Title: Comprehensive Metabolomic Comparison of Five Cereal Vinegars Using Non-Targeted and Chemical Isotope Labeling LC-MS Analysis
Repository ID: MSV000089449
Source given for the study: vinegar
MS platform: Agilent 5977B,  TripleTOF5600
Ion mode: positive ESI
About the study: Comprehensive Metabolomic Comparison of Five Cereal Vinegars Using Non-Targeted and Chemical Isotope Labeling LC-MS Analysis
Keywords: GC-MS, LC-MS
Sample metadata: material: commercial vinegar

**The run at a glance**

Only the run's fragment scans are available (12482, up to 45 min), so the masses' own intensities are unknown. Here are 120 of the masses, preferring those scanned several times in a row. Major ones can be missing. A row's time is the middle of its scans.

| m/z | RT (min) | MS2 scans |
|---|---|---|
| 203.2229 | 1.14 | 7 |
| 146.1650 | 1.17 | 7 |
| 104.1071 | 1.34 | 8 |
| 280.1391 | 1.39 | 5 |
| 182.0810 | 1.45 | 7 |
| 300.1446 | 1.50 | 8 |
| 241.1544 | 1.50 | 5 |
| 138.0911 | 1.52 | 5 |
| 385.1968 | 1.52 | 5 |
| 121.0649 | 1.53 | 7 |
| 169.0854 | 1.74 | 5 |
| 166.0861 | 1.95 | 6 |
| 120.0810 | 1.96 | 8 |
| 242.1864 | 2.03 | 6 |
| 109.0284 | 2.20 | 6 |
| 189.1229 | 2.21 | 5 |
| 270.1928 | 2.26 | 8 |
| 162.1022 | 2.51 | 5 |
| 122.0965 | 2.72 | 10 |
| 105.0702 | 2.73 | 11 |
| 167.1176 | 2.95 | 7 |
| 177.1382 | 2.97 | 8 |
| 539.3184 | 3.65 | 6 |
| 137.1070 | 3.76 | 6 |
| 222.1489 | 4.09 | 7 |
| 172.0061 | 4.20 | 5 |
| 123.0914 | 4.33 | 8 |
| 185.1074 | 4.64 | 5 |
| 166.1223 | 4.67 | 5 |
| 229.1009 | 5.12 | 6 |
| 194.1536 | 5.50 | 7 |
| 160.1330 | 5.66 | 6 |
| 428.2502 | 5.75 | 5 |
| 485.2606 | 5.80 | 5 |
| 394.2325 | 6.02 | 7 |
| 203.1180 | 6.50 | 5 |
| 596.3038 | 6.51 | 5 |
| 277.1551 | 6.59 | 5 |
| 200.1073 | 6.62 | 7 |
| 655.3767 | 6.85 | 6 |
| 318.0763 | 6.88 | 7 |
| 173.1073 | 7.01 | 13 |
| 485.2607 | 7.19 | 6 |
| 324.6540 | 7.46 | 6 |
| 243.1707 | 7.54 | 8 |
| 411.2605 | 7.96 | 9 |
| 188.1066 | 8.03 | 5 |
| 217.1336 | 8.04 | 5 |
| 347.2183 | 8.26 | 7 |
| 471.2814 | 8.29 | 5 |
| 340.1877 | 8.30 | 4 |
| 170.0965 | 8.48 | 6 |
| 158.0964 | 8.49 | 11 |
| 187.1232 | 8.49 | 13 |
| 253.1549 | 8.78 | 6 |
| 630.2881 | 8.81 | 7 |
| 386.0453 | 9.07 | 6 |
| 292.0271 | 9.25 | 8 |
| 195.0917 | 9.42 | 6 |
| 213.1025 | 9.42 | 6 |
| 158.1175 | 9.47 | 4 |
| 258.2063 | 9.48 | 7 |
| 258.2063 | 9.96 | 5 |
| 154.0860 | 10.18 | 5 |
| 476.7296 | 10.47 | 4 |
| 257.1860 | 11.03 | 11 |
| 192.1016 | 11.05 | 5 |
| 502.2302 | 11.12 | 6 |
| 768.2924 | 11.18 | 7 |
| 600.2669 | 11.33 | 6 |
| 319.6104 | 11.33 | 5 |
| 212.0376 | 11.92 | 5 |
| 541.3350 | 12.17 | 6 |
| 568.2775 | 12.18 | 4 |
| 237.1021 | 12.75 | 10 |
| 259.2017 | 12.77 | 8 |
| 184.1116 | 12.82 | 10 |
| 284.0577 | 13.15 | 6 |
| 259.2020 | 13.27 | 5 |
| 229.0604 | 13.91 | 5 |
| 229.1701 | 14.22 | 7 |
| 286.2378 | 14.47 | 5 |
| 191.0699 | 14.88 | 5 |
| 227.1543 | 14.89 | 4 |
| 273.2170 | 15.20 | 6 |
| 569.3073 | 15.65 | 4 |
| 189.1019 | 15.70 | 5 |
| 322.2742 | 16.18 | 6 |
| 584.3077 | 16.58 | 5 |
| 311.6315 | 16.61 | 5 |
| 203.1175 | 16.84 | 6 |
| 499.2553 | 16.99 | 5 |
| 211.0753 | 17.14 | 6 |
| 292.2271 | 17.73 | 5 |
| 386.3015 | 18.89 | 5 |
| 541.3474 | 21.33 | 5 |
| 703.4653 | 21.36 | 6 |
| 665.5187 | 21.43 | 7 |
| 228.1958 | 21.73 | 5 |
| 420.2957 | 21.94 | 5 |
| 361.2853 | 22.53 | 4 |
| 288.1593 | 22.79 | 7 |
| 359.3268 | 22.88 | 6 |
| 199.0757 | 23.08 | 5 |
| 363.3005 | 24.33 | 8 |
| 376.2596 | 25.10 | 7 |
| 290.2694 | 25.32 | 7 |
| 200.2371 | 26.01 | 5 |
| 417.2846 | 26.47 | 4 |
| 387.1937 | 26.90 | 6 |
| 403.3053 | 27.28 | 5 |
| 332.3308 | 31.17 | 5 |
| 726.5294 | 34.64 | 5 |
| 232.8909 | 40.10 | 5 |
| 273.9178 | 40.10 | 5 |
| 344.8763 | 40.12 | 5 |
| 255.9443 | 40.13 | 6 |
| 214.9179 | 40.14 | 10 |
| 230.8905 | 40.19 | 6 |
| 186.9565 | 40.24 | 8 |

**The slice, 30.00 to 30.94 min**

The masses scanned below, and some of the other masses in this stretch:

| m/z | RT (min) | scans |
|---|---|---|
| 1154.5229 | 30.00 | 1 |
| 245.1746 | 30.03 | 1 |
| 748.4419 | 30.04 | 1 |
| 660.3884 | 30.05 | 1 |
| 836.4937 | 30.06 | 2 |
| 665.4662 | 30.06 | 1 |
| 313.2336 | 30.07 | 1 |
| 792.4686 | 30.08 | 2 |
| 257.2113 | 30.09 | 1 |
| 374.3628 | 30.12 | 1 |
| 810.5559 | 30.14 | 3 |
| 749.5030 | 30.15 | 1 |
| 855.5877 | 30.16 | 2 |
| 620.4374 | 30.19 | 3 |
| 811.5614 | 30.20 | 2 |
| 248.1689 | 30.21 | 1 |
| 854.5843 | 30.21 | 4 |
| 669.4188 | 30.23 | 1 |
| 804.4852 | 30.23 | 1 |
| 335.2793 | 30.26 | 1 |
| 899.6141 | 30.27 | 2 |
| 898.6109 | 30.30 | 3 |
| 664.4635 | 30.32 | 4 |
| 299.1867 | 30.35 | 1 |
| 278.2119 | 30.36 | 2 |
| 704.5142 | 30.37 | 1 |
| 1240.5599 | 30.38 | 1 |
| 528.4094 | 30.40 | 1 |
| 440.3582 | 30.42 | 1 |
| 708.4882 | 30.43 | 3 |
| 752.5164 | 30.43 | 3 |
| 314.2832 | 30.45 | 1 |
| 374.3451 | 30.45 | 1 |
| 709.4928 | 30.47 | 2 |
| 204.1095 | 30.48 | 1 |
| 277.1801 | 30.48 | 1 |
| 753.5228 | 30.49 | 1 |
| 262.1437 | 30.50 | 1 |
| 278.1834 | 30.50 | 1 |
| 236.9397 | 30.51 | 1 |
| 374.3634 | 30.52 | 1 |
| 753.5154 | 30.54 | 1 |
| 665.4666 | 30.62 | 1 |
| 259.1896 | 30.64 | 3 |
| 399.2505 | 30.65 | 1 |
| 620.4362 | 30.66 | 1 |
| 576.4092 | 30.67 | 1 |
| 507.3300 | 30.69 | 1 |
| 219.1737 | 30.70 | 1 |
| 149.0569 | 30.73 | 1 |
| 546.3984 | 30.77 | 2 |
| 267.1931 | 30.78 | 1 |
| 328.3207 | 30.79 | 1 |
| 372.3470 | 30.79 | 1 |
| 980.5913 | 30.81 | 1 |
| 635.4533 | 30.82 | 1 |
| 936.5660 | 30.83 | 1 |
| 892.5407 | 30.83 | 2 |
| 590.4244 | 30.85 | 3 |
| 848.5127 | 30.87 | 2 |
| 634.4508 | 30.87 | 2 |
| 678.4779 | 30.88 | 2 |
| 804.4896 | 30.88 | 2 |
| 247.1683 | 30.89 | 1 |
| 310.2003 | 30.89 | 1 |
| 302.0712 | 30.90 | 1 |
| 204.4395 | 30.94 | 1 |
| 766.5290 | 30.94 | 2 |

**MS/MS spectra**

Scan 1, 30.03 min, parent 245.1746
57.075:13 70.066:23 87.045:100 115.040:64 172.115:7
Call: Small ions: 115.040 C5H7O3+, 87.045 C4H7O2+, 70.066 C4H8N+. Often a marker: 70.066 (proline immonium); isomers are possible. No confident formula. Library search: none.

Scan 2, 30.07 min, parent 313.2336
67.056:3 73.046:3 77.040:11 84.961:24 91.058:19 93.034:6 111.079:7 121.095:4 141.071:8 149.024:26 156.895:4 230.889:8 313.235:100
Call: Small ions: 93.034 C6H5O+, 77.040 C6H5+. No confident formula. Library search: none.

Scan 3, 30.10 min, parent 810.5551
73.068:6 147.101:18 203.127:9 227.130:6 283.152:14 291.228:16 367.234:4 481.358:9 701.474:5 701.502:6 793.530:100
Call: C41H80NO14+; most likely C41H76O14 as [M+NH4]+. No structure assigned.
Assigned peaks:
m/z 147.101 C7H15O3+
m/z 203.127 C10H19O4+
m/z 227.130 C12H19O4+
m/z 367.234 C17H35O8+
m/z 701.474 C34H69O14+
m/z 701.502 C35H73O13+
m/z 793.530 C41H77O14+ (NH3 lost)

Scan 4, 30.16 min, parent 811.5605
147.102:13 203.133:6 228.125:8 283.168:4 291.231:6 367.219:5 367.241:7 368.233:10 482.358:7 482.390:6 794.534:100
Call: Best ion formula, uncertain: C41H80NO14+. The selected precursor is its M+1 isotope peak.

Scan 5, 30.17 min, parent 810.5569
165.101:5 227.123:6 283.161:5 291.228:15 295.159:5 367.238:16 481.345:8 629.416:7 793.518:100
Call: C41H80NO14+; most likely C41H76O14 as [M+NH4]+. No structure assigned.

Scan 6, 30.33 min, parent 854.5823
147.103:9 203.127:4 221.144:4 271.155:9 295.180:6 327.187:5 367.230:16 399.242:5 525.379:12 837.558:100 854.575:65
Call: Mass differences fit NH3 to 837.558. Small ions: 147.103 C7H15O3+. No confident formula. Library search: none.

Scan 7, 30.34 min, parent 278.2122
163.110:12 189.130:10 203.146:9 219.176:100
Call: Composition C17H28NO2+; not identified further. A better scan would help confirm this.
Assigned peaks:
m/z 219.176 C15H23O+ (C2H5NO lost)

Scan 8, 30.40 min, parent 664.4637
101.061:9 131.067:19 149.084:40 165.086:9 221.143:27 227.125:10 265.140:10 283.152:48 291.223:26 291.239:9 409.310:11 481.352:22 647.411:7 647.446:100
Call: Small ions: 101.061 C5H9O2+. No confident formula. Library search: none.

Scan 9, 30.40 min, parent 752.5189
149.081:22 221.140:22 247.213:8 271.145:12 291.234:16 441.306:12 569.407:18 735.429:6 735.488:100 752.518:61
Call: C38H74NO13+; most likely C38H70O13 as [M+NH4]+. No structure assigned.
Assigned peaks:
m/z 149.081 C6H13O4+
m/z 221.140 C10H21O5+
m/z 291.234 C19H31O2+
m/z 441.306 C21H45O9+
m/z 735.488 C38H71O13+ (NH3 lost)
m/z 752.518 C38H74NO13+ precursor

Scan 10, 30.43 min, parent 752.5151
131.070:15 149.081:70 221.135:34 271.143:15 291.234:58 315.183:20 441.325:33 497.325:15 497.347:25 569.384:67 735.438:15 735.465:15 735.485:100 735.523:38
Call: Best ion formula, uncertain: C38H74NO13+. A better scan would help confirm this.

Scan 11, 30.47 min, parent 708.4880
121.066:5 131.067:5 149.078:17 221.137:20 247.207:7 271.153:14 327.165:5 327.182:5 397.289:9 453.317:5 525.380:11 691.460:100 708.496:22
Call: C36H70NO12+; most likely C36H66O12 as [M+NH4]+. No structure assigned.
Assigned peaks:
m/z 247.207 C17H27O+
m/z 271.153 C14H23O5+
m/z 327.165 C13H27O9+
m/z 327.182 C17H27O6+
m/z 691.460 C36H67O12+ (NH3 lost)
m/z 708.496 C36H70NO12+ precursor

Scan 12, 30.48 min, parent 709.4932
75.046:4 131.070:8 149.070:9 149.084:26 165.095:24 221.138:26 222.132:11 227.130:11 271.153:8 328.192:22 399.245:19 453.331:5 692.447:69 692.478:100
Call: Best ion formula, uncertain: C36H70NO12+. The selected precursor is its M+1 isotope peak.

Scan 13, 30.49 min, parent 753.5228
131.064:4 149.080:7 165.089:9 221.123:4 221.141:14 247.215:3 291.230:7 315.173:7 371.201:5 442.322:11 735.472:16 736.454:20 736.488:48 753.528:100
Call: Best ion formula, uncertain: C38H74NO13+. The selected precursor is its M+1 isotope peak.

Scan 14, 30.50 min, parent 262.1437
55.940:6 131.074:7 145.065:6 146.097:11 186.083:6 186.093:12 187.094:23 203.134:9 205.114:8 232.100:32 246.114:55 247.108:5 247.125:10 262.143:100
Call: Small ions: 146.097 C10H12N+. No confident formula. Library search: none.

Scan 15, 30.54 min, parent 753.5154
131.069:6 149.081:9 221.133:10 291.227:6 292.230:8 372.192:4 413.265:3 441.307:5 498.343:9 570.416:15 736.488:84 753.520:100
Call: Best ion formula, uncertain: C38H74NO13+. The selected precursor is its M+1 isotope peak.

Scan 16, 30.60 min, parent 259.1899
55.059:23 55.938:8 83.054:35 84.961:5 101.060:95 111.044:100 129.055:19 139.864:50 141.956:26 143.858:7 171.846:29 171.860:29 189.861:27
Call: Composition C14H27O4+; not identified further. A better scan would help confirm this.

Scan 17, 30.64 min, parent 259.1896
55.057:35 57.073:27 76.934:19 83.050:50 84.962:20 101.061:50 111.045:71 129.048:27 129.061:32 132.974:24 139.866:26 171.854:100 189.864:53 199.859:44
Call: Best ion formula, uncertain: C14H27O4+. Much of the strong signal is not assigned to this ion.

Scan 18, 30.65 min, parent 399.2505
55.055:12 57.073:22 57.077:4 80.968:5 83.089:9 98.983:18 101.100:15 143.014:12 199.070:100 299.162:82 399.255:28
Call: Composition C18H40O7P+; not identified further. A better scan would help confirm this.

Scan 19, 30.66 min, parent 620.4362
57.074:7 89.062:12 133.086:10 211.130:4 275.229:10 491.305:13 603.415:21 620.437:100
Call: Best ion formula, uncertain: C32H62NO10+. This spectrum alone may not be enough to confirm it.

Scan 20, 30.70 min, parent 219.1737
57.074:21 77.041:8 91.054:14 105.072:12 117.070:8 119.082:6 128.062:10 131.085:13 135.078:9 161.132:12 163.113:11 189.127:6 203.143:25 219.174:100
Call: Composition C15H23O+; not identified further.

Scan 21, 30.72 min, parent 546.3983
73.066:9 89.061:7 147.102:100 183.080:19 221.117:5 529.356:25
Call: Small ions: 89.061 C4H9O2+, 73.066 C4H9O+. No confident formula. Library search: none.

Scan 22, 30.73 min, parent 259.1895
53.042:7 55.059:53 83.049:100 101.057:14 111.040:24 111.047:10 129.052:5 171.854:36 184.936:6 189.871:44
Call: C14H27O4+; most likely C14H26O4 as [M+H]+. No structure assigned. Much of the strong signal is not assigned to this ion.

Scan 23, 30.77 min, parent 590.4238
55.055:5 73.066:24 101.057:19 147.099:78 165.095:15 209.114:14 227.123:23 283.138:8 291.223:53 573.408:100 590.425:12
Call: Composition C31H60NO9+; not identified further. A better scan would help confirm this. Much of the strong signal is not assigned to this ion.

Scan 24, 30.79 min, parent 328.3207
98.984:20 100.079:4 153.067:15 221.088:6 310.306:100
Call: Best ion formula, uncertain: C20H42NO2+. A better scan would help confirm this.

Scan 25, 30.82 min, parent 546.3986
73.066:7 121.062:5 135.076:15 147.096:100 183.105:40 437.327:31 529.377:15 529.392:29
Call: Mass differences fit NH3 to 529.377. Small ions: 73.066 C4H9O+. No confident formula. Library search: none.

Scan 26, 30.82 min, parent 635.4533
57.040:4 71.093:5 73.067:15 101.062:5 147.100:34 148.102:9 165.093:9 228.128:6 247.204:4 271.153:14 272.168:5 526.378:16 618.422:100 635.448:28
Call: Best ion formula, uncertain: C33H64NO10+. The selected precursor is its M+1 isotope peak.

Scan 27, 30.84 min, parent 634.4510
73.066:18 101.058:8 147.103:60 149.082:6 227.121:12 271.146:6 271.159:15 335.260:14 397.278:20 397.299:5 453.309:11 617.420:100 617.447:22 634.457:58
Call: C33H64NO10+; most likely C33H60O10 as [M+NH4]+. No structure assigned.
Assigned peaks:
m/z 73.066 C4H9O+
m/z 147.103 C7H15O3+
m/z 149.082 C6H13O4+
m/z 271.159 C17H21NO2+•
m/z 335.260 C21H35O3+
m/z 397.278 C19H41O8+
m/z 453.309 C22H45O9+
m/z 634.457 C33H64NO10+ precursor

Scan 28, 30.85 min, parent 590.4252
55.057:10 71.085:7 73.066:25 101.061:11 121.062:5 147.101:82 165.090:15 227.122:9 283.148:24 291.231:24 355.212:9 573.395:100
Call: Small ions: 101.061 C5H9O2+, 71.085 C5H11+. No confident formula. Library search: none.

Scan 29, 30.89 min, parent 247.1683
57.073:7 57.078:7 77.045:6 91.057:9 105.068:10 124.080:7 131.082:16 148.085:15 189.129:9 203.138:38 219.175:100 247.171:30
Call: Best ion formula, uncertain: C16H23O2+. A better scan would help confirm this.
Assigned peaks:
m/z 189.129 C13H17O+ (C3H6O lost)
m/z 219.175 C15H23O+ (CO lost)
m/z 247.171 C16H23O2+ precursor

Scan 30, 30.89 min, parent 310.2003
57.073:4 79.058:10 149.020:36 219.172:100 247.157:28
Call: Best ion formula, uncertain: C17H28NO4+. Much of the strong signal is not assigned to this ion.

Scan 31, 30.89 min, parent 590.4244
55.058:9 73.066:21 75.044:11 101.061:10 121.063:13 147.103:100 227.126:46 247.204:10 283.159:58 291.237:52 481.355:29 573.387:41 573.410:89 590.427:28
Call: Composition C31H60NO9+; not identified further.

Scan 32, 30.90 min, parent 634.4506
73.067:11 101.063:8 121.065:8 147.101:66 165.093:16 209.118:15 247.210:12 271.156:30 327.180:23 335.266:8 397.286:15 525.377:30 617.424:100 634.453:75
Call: C33H64NO10+; most likely C33H60O10 as [M+NH4]+. No structure assigned.
Assigned peaks:
m/z 121.065 C8H9O+
m/z 147.101 C7H15O3+
m/z 209.118 C12H17O3+
m/z 271.156 C14H23O5+
m/z 327.180 C17H27O6+
m/z 397.286 C22H39NO5+•
m/z 525.377 C30H53O7+
m/z 617.424 C33H61O10+ (NH3 lost)
m/z 634.453 C33H64NO10+ precursor

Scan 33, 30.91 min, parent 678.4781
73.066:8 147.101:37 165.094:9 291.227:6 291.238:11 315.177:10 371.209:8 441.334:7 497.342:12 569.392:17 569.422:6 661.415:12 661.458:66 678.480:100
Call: Small ions: 73.066 C4H9O+. No confident formula. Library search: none.

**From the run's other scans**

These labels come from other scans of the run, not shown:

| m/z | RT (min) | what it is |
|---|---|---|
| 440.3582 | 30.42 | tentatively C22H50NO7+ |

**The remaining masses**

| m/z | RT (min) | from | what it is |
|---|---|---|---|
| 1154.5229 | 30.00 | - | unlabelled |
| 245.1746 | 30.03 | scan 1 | unlabelled |
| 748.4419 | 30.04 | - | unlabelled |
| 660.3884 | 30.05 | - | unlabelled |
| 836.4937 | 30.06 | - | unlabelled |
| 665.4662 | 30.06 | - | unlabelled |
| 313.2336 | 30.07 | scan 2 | unlabelled |
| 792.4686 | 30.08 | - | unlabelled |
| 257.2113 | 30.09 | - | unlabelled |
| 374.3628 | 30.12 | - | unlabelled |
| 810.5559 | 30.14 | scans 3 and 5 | probably C41H76O14 [M+NH4]+, in a PEG-type series, so probably a contaminant |
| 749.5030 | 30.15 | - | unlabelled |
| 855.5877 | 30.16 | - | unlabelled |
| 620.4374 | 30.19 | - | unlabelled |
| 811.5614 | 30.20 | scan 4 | perhaps an isotope peak of C41H80NO14+ |
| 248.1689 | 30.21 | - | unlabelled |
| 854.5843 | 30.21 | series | likely a PEG-type polymer or detergent, in a series with steps of C2H4O |
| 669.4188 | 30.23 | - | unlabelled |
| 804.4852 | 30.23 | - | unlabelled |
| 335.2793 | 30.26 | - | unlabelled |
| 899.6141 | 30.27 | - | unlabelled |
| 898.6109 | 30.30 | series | likely a PEG-type polymer or detergent, in a series with steps of C2H4O |
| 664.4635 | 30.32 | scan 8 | unlabelled |
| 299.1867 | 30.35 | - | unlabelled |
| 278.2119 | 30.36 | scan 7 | probably C17H28NO2+ |
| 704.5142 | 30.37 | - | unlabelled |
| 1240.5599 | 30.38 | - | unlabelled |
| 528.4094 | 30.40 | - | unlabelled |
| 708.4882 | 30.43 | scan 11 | probably C36H66O12 [M+NH4]+ |
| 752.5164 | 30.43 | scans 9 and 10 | probably C38H70O13 [M+NH4]+ |
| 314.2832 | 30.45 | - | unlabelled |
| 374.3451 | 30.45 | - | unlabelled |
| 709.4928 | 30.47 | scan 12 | perhaps an isotope peak of C36H70NO12+ |
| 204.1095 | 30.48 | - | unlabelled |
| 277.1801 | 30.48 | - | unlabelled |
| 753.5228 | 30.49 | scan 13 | perhaps an isotope peak of C38H74NO13+ |
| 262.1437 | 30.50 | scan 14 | unlabelled |
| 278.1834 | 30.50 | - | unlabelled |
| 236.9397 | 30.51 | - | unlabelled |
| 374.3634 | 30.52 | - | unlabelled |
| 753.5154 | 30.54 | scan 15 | perhaps an isotope peak of C38H74NO13+ |
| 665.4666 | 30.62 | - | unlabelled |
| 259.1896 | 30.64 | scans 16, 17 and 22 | probably C14H26O4 [M+H]+ (the spectrum may be mixed) |
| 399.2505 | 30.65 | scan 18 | probably C18H40O7P+ |
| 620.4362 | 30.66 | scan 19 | tentatively C32H62NO10+ |
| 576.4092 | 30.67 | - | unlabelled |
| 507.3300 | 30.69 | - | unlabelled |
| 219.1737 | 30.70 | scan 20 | probably C15H23O+ |
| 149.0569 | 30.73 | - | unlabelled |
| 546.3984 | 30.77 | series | likely a PEG-type polymer or detergent, in a series with steps of C2H4O |
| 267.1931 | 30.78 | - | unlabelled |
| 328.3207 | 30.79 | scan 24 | tentatively C20H42NO2+ |
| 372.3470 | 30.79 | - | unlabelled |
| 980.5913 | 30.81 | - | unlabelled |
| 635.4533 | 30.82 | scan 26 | perhaps an isotope peak of C33H64NO10+ |
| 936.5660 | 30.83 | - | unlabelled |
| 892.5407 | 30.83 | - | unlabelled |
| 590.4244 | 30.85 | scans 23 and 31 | probably C31H60NO9+ (the spectrum may be mixed), in a PEG-type series, so probably a contaminant |
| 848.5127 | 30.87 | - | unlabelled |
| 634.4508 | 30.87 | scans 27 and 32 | probably C33H60O10 [M+NH4]+, in a PEG-type series, so probably a contaminant |
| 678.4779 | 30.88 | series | likely a PEG-type polymer or detergent, in a series with steps of C2H4O |
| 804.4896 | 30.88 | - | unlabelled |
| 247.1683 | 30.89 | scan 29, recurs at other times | tentatively C16H23O2+ (perhaps background, or a peak's tail) |
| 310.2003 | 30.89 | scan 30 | tentatively C17H28NO4+ (the spectrum may be mixed) |
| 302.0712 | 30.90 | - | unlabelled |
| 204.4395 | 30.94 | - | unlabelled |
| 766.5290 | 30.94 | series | likely a PEG-type polymer or detergent, in a series with steps of C2H4O |